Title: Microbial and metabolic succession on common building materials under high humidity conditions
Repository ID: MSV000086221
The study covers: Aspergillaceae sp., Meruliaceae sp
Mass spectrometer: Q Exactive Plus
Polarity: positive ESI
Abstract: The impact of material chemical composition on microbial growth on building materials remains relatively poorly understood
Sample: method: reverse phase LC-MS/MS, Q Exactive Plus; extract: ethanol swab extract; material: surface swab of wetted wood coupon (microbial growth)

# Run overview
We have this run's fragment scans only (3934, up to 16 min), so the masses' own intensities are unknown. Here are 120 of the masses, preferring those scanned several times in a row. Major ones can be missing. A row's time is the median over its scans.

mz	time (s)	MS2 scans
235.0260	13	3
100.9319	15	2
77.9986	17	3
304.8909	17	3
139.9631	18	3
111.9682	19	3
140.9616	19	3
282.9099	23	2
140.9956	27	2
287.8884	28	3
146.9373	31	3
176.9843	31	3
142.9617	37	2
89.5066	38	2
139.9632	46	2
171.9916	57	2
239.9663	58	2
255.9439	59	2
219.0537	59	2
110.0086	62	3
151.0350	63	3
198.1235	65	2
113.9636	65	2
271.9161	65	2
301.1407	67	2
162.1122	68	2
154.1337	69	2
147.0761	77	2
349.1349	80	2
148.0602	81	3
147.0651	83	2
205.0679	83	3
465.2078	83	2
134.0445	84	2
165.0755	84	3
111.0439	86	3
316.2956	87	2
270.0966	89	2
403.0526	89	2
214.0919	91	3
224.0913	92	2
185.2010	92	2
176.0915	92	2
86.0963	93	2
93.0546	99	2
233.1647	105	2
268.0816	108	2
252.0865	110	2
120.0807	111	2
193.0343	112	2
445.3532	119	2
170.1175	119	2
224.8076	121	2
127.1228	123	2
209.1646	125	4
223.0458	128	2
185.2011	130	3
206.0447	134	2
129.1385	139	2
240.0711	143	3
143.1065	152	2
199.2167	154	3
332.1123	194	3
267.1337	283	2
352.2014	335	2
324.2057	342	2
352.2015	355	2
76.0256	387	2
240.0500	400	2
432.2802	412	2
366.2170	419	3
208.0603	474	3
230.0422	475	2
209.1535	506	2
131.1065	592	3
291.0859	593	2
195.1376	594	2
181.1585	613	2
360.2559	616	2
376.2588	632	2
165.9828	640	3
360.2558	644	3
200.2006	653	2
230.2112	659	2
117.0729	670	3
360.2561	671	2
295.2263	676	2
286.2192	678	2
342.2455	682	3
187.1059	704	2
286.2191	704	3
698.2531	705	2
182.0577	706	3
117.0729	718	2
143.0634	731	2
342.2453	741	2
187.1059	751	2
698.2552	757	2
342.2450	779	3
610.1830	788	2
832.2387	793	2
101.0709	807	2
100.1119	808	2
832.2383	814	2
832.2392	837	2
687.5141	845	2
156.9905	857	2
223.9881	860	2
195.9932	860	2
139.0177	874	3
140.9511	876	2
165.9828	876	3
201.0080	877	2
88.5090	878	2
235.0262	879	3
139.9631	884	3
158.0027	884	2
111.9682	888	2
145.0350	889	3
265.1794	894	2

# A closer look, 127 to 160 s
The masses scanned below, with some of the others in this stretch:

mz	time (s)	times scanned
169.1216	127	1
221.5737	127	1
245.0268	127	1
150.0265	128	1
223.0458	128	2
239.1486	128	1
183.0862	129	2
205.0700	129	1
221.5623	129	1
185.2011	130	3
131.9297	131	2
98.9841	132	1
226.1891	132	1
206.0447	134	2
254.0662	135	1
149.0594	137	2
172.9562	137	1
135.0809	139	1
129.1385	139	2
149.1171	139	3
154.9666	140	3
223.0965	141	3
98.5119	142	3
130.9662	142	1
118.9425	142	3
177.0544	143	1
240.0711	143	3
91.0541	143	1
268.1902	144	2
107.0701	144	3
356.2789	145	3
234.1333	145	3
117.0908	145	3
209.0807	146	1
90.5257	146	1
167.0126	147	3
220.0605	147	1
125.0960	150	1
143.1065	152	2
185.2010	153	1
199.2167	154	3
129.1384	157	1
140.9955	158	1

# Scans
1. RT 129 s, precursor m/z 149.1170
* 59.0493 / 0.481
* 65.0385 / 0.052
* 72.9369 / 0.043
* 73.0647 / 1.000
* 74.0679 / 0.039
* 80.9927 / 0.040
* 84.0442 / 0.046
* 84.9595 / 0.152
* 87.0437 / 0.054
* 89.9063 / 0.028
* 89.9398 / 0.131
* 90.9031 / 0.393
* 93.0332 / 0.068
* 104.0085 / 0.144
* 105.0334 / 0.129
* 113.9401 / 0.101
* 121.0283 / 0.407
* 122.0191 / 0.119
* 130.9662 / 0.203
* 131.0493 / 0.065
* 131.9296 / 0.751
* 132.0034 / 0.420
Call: Likely formula C7H16O3 ([M+H]+, ion C7H17O3+).

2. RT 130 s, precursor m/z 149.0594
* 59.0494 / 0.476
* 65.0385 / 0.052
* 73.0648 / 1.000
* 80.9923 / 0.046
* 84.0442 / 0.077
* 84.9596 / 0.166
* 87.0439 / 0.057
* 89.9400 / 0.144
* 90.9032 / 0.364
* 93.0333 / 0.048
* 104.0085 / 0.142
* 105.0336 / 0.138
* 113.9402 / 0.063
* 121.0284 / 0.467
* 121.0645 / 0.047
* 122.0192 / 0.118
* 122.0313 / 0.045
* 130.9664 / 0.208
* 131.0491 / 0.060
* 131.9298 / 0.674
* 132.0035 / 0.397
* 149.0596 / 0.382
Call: The ion is C9H9O2+.

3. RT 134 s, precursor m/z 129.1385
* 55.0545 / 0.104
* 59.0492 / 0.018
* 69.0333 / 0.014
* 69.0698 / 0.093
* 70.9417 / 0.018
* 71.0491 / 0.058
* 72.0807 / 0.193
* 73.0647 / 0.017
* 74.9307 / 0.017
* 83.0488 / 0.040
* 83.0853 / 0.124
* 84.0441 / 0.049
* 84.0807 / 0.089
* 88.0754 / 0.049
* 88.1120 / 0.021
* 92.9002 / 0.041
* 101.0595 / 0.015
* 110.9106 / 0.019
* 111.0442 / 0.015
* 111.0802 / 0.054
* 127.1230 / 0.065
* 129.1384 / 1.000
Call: Likely formula C7H16N2 ([M+H]+, ion C7H17N2+). (p = 0.97).
Fragment ions: 129.1384: C7H17N2+ (precursor) | 88.1120: C5H14N+ | 84.0807: C5H10N+ | 83.0853: C6H11+ | 72.0807: C4H10N+ | 69.0698: C5H9+ | 55.0545: C4H7+

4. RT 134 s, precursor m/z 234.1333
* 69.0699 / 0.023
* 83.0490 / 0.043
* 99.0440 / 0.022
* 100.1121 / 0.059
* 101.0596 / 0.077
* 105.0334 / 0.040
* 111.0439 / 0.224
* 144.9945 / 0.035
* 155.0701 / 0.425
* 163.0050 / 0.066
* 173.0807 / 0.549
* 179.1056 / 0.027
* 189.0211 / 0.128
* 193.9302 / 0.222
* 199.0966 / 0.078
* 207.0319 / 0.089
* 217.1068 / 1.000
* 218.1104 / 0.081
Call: The ion is C10H20NO5+. (p = 1.00).
Fragment ions: 217.1068: C10H17O5+ | 199.0966: C10H15O4+ | 173.0807: C8H13O4+ | 155.0701: C8H11O3+ | 111.0439: C6H7O2+ | 105.0334: C7H5O+ | 101.0596: C5H9O2+ | 83.0490: C5H7O+

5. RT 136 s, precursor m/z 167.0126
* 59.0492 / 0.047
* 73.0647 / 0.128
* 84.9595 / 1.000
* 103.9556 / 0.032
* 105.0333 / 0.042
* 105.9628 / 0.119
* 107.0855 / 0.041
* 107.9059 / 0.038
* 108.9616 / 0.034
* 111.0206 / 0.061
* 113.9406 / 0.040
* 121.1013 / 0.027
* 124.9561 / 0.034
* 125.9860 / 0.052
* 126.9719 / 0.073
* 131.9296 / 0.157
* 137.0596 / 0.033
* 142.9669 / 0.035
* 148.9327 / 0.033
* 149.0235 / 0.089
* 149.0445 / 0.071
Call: No confident formula. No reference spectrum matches.

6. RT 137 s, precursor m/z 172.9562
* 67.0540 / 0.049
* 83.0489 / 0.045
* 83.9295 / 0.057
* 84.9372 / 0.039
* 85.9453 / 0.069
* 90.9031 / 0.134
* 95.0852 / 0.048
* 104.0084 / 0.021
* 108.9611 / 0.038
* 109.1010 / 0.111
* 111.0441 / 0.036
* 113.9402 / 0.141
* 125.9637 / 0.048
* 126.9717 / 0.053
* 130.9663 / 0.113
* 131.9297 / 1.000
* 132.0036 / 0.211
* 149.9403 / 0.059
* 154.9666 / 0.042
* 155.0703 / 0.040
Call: Reads as inorganic or metal-containing ion. (p = 0.80)

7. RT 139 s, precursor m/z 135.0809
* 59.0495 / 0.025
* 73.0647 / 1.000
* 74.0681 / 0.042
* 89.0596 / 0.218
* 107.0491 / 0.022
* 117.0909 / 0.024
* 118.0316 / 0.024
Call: The ion is C9H11O+.

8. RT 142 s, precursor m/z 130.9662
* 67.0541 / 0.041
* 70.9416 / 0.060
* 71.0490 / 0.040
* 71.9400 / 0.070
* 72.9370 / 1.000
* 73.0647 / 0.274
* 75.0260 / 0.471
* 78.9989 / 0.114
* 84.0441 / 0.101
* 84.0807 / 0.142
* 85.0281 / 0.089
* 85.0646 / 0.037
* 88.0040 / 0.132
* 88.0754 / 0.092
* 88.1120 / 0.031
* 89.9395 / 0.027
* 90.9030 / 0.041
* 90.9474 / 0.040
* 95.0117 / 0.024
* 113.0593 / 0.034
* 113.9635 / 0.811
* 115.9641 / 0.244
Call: Likely iron adduct ion: FeC2H5NO2+. (p = 0.97)

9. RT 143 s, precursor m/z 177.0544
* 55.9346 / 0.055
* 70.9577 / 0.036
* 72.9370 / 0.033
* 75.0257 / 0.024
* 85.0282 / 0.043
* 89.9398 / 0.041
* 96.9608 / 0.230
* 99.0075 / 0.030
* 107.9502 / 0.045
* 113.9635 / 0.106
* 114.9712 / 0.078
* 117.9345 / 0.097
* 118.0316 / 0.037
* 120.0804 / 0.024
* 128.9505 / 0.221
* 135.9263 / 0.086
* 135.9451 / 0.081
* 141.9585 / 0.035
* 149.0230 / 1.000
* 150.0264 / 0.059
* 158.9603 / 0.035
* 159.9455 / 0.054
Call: Likely Monoethyl phthalate, CCOC(=O)c1ccccc1C(=O)O or a close isomer (C10H10O4, [M+H-H2O]+). (p = 0.78).
Fragment ions: 149.0230: C8H5O3+ | 85.0282: C4H5O2+
Possible structures for C10H10O4 [M+H-H2O]+ (probability): Monoethyl phthalate, CCOC(=O)c1ccccc1C(=O)O 26% | not listed 74%

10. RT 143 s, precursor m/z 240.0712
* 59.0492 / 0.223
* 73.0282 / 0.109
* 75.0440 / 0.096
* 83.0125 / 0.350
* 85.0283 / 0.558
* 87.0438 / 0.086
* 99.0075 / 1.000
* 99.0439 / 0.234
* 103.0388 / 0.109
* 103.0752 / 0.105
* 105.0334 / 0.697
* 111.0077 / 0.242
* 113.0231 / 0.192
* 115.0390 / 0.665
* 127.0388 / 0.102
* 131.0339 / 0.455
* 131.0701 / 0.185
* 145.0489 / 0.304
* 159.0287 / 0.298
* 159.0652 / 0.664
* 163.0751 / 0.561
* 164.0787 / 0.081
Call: Best ion formula, uncertain: C7H14NO8+. (p = 0.83).
Fragment ions: 159.0287: C6H7O5+ | 145.0489: C6H9O4+ | 131.0701: C6H11O3+ | 131.0339: C5H7O4+ | 127.0388: C6H7O3+ | 115.0390: C5H7O3+ | 113.0231: C5H5O3+ | 111.0077: C5H3O3+ | 103.0752: C5H11O2+ | 103.0388: C4H7O3+ | 99.0439: C5H7O2+ | 99.0075: C4H3O3+ | 87.0438: C4H7O2+ | 85.0283: C4H5O2+ | 83.0125: C4H3O2+ | 75.0440: C3H7O2+ | 73.0282: C3H5O2+ | 59.0492: C3H7O+

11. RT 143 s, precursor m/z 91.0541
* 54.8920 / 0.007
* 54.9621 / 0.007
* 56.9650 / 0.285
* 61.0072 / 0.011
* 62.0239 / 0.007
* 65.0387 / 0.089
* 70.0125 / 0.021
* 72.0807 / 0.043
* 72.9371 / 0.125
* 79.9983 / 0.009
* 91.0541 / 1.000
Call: Best ion formula, uncertain: C7H7+.

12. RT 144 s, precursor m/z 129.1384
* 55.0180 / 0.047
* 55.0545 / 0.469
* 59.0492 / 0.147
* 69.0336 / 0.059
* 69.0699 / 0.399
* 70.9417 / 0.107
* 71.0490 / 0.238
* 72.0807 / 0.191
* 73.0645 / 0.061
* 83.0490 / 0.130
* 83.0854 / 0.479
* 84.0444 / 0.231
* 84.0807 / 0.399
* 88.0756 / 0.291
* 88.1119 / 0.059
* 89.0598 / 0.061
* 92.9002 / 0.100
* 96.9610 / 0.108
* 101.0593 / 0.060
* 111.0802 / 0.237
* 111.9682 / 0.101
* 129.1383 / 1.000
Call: Likely formula C7H16N2 ([M+H]+, ion C7H17N2+). (p = 0.83).
Fragment ions: 129.1383: C7H17N2+ (precursor) | 88.1119: C5H14N+ | 84.0807: C5H10N+ | 83.0854: C6H11+ | 72.0807: C4H10N+ | 69.0699: C5H9+ | 55.0545: C4H7+

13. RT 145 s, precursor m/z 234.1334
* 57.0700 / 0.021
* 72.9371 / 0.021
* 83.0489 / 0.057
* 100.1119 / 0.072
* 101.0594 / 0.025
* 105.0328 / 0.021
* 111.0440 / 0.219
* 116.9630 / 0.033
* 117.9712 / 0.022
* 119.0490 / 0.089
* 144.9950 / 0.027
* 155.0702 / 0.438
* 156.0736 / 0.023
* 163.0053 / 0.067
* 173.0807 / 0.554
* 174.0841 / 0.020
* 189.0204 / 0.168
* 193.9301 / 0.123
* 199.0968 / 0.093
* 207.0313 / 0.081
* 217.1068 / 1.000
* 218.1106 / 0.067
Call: The ion is C10H20NO5+. (p = 1.00).
Fragment ions: 217.1068: C10H17O5+ | 199.0968: C10H15O4+ | 173.0807: C8H13O4+ | 155.0702: C8H11O3+ | 119.0490: C8H7O+ | 111.0440: C6H7O2+ | 83.0489: C5H7O+

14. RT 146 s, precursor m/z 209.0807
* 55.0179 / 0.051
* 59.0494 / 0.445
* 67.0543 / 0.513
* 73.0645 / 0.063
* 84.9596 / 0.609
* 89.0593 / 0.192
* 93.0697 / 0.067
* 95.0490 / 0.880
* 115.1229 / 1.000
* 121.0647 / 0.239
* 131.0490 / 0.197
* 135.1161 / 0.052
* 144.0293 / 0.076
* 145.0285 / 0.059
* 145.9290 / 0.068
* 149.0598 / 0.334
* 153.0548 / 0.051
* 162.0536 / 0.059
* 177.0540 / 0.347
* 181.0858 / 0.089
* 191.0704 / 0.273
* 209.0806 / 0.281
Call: Likely formula C11H12O4 ([M+H]+, ion C11H13O4+). (p = 0.86).
Fragment ions: 209.0806: C11H13O4+ (precursor) | 191.0704: C11H11O3+ | 181.0858: C10H13O3+ | 177.0540: C10H9O3+ | 153.0548: C8H9O3+ | 149.0598: C9H9O2+ | 145.0285: C9H5O2+ | 131.0490: C9H7O+ | 121.0647: C8H9O+ | 95.0490: C6H7O+ | 93.0697: C7H9+ | 89.0593: C4H9O2+ | 73.0645: C4H9O+ | 67.0543: C5H7+ | 59.0494: C3H7O+ | 55.0179: C3H3O+

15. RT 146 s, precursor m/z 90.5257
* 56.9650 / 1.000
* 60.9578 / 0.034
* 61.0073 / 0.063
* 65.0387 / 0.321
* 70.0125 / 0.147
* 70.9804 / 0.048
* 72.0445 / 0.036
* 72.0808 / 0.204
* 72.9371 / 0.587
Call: No confident formula. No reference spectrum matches.

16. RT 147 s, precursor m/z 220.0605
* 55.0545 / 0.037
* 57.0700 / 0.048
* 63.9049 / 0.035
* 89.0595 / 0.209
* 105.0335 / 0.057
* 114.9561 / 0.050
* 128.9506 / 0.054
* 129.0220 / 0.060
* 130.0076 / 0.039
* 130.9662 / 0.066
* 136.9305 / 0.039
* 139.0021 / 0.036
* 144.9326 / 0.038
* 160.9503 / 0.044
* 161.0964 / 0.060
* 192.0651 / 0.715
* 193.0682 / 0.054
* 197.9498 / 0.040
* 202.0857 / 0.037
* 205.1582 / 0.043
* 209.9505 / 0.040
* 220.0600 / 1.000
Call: Likely formula C11H9NO4 ([M+H]+, ion C11H10NO4+). (p = 0.92). Likely class: Quinolines and derivatives. A better scan would help confirm this.
Fragment ions: 220.0600: C11H10NO4+ (precursor) | 192.0651: C10H10NO3+ | 105.0335: C7H5O+
Possible structures for C11H9NO4 [M+H]+ (probability): 4-hydroxy-8-methoxyquinoline-2-carboxylic acid, COc1cccc2c(O)cc(C(=O)O)nc12 50% | not listed 50%

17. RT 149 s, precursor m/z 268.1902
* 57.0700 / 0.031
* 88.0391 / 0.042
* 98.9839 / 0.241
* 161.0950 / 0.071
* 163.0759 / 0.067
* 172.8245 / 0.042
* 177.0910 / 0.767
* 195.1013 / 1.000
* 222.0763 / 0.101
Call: The ion is C15H26NO3+. Much of the strong signal is not assigned to this ion.

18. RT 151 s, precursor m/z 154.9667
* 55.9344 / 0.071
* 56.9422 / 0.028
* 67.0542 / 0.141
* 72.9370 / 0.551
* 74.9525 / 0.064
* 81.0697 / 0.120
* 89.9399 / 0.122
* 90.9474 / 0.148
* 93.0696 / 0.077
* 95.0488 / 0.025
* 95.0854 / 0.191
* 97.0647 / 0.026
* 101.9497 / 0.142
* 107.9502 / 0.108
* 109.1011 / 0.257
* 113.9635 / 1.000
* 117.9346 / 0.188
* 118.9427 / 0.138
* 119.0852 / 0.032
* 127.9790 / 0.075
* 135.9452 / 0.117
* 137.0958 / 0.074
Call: Reads as inorganic or metal-containing ion. (p = 0.80)

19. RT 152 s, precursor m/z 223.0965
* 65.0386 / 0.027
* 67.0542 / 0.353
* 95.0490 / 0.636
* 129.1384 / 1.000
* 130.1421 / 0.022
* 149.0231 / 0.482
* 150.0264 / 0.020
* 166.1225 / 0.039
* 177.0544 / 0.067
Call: Likely Diethyl phthalate, CCOC(=O)c1ccccc1C(=O)OCC (C12H14O4, [M+H]+). (p = 0.75). Likely class: Benzene and substituted derivatives.
Fragment ions: 177.0544: C10H9O3+ | 149.0231: C8H5O3+ | 95.0490: C6H7O+ | 67.0542: C5H7+
Possible structures for C12H14O4 [M+H]+ (probability): Diethyl phthalate, CCOC(=O)c1ccccc1C(=O)OCC 75% | not listed 25%

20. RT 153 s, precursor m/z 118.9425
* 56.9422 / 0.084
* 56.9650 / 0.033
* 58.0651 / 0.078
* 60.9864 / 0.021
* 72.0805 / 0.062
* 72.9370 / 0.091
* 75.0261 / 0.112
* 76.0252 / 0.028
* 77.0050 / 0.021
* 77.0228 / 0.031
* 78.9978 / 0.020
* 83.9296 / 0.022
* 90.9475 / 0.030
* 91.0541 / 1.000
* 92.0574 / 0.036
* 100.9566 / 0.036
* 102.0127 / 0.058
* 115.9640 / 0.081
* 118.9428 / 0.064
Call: No confident formula. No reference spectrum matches.

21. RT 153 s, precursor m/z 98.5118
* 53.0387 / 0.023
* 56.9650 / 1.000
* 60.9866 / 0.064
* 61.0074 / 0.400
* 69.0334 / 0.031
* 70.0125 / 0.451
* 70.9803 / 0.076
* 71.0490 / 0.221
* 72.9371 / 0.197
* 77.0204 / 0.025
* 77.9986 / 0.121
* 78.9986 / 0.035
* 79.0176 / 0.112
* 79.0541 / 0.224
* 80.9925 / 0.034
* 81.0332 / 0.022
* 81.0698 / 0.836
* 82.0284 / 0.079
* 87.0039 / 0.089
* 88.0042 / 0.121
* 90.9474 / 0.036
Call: No confident formula. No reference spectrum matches.

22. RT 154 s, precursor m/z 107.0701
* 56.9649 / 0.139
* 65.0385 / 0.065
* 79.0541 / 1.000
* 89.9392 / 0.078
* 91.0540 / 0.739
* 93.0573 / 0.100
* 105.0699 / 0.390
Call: The ion is C4H11O3+. Much of the strong signal is not assigned to this ion.

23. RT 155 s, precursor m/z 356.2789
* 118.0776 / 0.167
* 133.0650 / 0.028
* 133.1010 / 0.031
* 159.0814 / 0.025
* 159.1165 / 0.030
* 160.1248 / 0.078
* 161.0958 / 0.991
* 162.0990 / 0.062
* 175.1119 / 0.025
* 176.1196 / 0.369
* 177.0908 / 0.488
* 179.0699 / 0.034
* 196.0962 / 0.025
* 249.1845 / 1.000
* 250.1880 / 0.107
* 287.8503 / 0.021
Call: Best ion formula, uncertain: C20H38NO4+. (p = 0.78).
Fragment ions: 177.0908: C11H13O2+ | 176.1196: C12H16O+• | 161.0958: C11H13O+ | 118.0776: C9H10+•

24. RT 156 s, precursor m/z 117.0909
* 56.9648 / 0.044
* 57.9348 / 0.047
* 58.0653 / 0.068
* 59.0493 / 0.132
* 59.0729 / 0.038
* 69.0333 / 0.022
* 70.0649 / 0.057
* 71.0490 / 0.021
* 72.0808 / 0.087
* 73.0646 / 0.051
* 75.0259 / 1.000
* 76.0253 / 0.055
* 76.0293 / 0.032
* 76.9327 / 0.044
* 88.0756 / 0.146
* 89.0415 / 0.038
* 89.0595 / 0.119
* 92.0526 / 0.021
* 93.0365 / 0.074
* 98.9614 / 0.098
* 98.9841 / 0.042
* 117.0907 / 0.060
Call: Best ion formula, uncertain: C6H13O2+. May be an in-source fragment. Much of the strong signal is not assigned to this ion.

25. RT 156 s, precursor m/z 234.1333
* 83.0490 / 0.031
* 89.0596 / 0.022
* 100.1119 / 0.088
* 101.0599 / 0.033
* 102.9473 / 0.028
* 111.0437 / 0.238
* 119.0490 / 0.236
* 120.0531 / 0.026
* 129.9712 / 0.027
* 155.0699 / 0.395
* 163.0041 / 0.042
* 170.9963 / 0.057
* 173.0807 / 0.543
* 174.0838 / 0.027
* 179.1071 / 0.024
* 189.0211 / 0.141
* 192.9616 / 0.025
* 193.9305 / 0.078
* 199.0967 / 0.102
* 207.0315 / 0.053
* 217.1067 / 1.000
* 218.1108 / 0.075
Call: The ion is C10H20NO5+. (p = 1.00).
Fragment ions: 217.1067: C10H17O5+ | 199.0967: C10H15O4+ | 173.0807: C8H13O4+ | 155.0699: C8H11O3+ | 119.0490: C8H7O+ | 111.0437: C6H7O2+

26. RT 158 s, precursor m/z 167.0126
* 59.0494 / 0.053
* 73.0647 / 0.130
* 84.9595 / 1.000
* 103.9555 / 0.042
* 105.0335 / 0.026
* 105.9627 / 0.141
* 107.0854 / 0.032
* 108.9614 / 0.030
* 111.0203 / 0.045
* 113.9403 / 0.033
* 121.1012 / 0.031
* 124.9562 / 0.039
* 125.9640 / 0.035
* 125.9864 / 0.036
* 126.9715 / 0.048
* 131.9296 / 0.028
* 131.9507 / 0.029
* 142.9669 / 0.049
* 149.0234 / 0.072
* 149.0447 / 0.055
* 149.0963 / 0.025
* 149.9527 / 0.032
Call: By mass alone: 59.0494 C3H7O+. No confident formula. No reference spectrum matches.

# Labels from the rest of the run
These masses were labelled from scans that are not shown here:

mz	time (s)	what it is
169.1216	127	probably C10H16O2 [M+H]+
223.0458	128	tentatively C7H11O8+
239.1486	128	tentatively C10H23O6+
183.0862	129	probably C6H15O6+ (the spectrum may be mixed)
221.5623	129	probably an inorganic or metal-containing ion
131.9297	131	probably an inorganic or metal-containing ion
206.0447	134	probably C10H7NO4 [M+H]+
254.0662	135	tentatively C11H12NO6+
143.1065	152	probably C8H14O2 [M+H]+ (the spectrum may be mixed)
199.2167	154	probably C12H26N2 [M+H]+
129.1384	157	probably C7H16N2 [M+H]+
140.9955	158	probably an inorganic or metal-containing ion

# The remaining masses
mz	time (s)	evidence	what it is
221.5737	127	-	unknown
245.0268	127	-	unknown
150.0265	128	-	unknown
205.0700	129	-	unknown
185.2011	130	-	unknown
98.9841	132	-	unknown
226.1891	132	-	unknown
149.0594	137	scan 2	probably C9H9O2+
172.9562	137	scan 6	probably an inorganic or metal-containing ion
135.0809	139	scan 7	probably C9H11O+
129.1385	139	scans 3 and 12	probably C7H16N2 [M+H]+
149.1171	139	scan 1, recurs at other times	probably C7H16O3 [M+H]+ (perhaps background, or a peak's tail)
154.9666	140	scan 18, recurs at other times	probably an inorganic or metal-containing ion (perhaps background, or a peak's tail)
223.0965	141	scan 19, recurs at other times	likely Diethyl phthalate, C12H14O4 [M+H]+, usually a lab contaminant (perhaps background, or a peak's tail)
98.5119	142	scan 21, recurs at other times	unknown (perhaps background, or a peak's tail)
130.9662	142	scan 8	probably an iron adduct ion
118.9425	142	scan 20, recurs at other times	unknown (perhaps background, or a peak's tail)
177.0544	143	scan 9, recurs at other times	likely Monoethyl phthalate or an isomer, C10H10O4 [M+H-H2O]+, usually a lab contaminant (perhaps background, or a peak's tail)
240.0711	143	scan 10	tentatively C7H14NO8+
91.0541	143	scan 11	tentatively C7H7+
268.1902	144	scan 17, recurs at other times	probably C15H26NO3+ (the spectrum may be mixed) (perhaps background, or a peak's tail)
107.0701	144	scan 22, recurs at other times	probably C4H11O3+ (the spectrum may be mixed) (perhaps background, or a peak's tail)
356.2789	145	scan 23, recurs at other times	tentatively C20H38NO4+ (perhaps background, or a peak's tail)
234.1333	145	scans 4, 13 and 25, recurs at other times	C10H20NO5+ (perhaps background, or a peak's tail)
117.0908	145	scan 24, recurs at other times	tentatively C6H13O2+ (the spectrum may be mixed) (perhaps background, or a peak's tail)
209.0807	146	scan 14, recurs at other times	probably C11H12O4 [M+H]+ (perhaps background, or a peak's tail)
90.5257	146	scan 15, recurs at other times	unknown (perhaps background, or a peak's tail)
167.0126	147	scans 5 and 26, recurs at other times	unknown (perhaps background, or a peak's tail)
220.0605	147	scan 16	probably C11H9NO4 [M+H]+
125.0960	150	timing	probably [M+H-H2O]+ of the molecule that gives 143.1065 (C8H14O2)
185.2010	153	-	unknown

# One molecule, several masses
- At 152 s, 2 masses probably come from one molecule, C8H14O2: 143.1065 [M+H]+ and 125.0960 [M+H-H2O]+.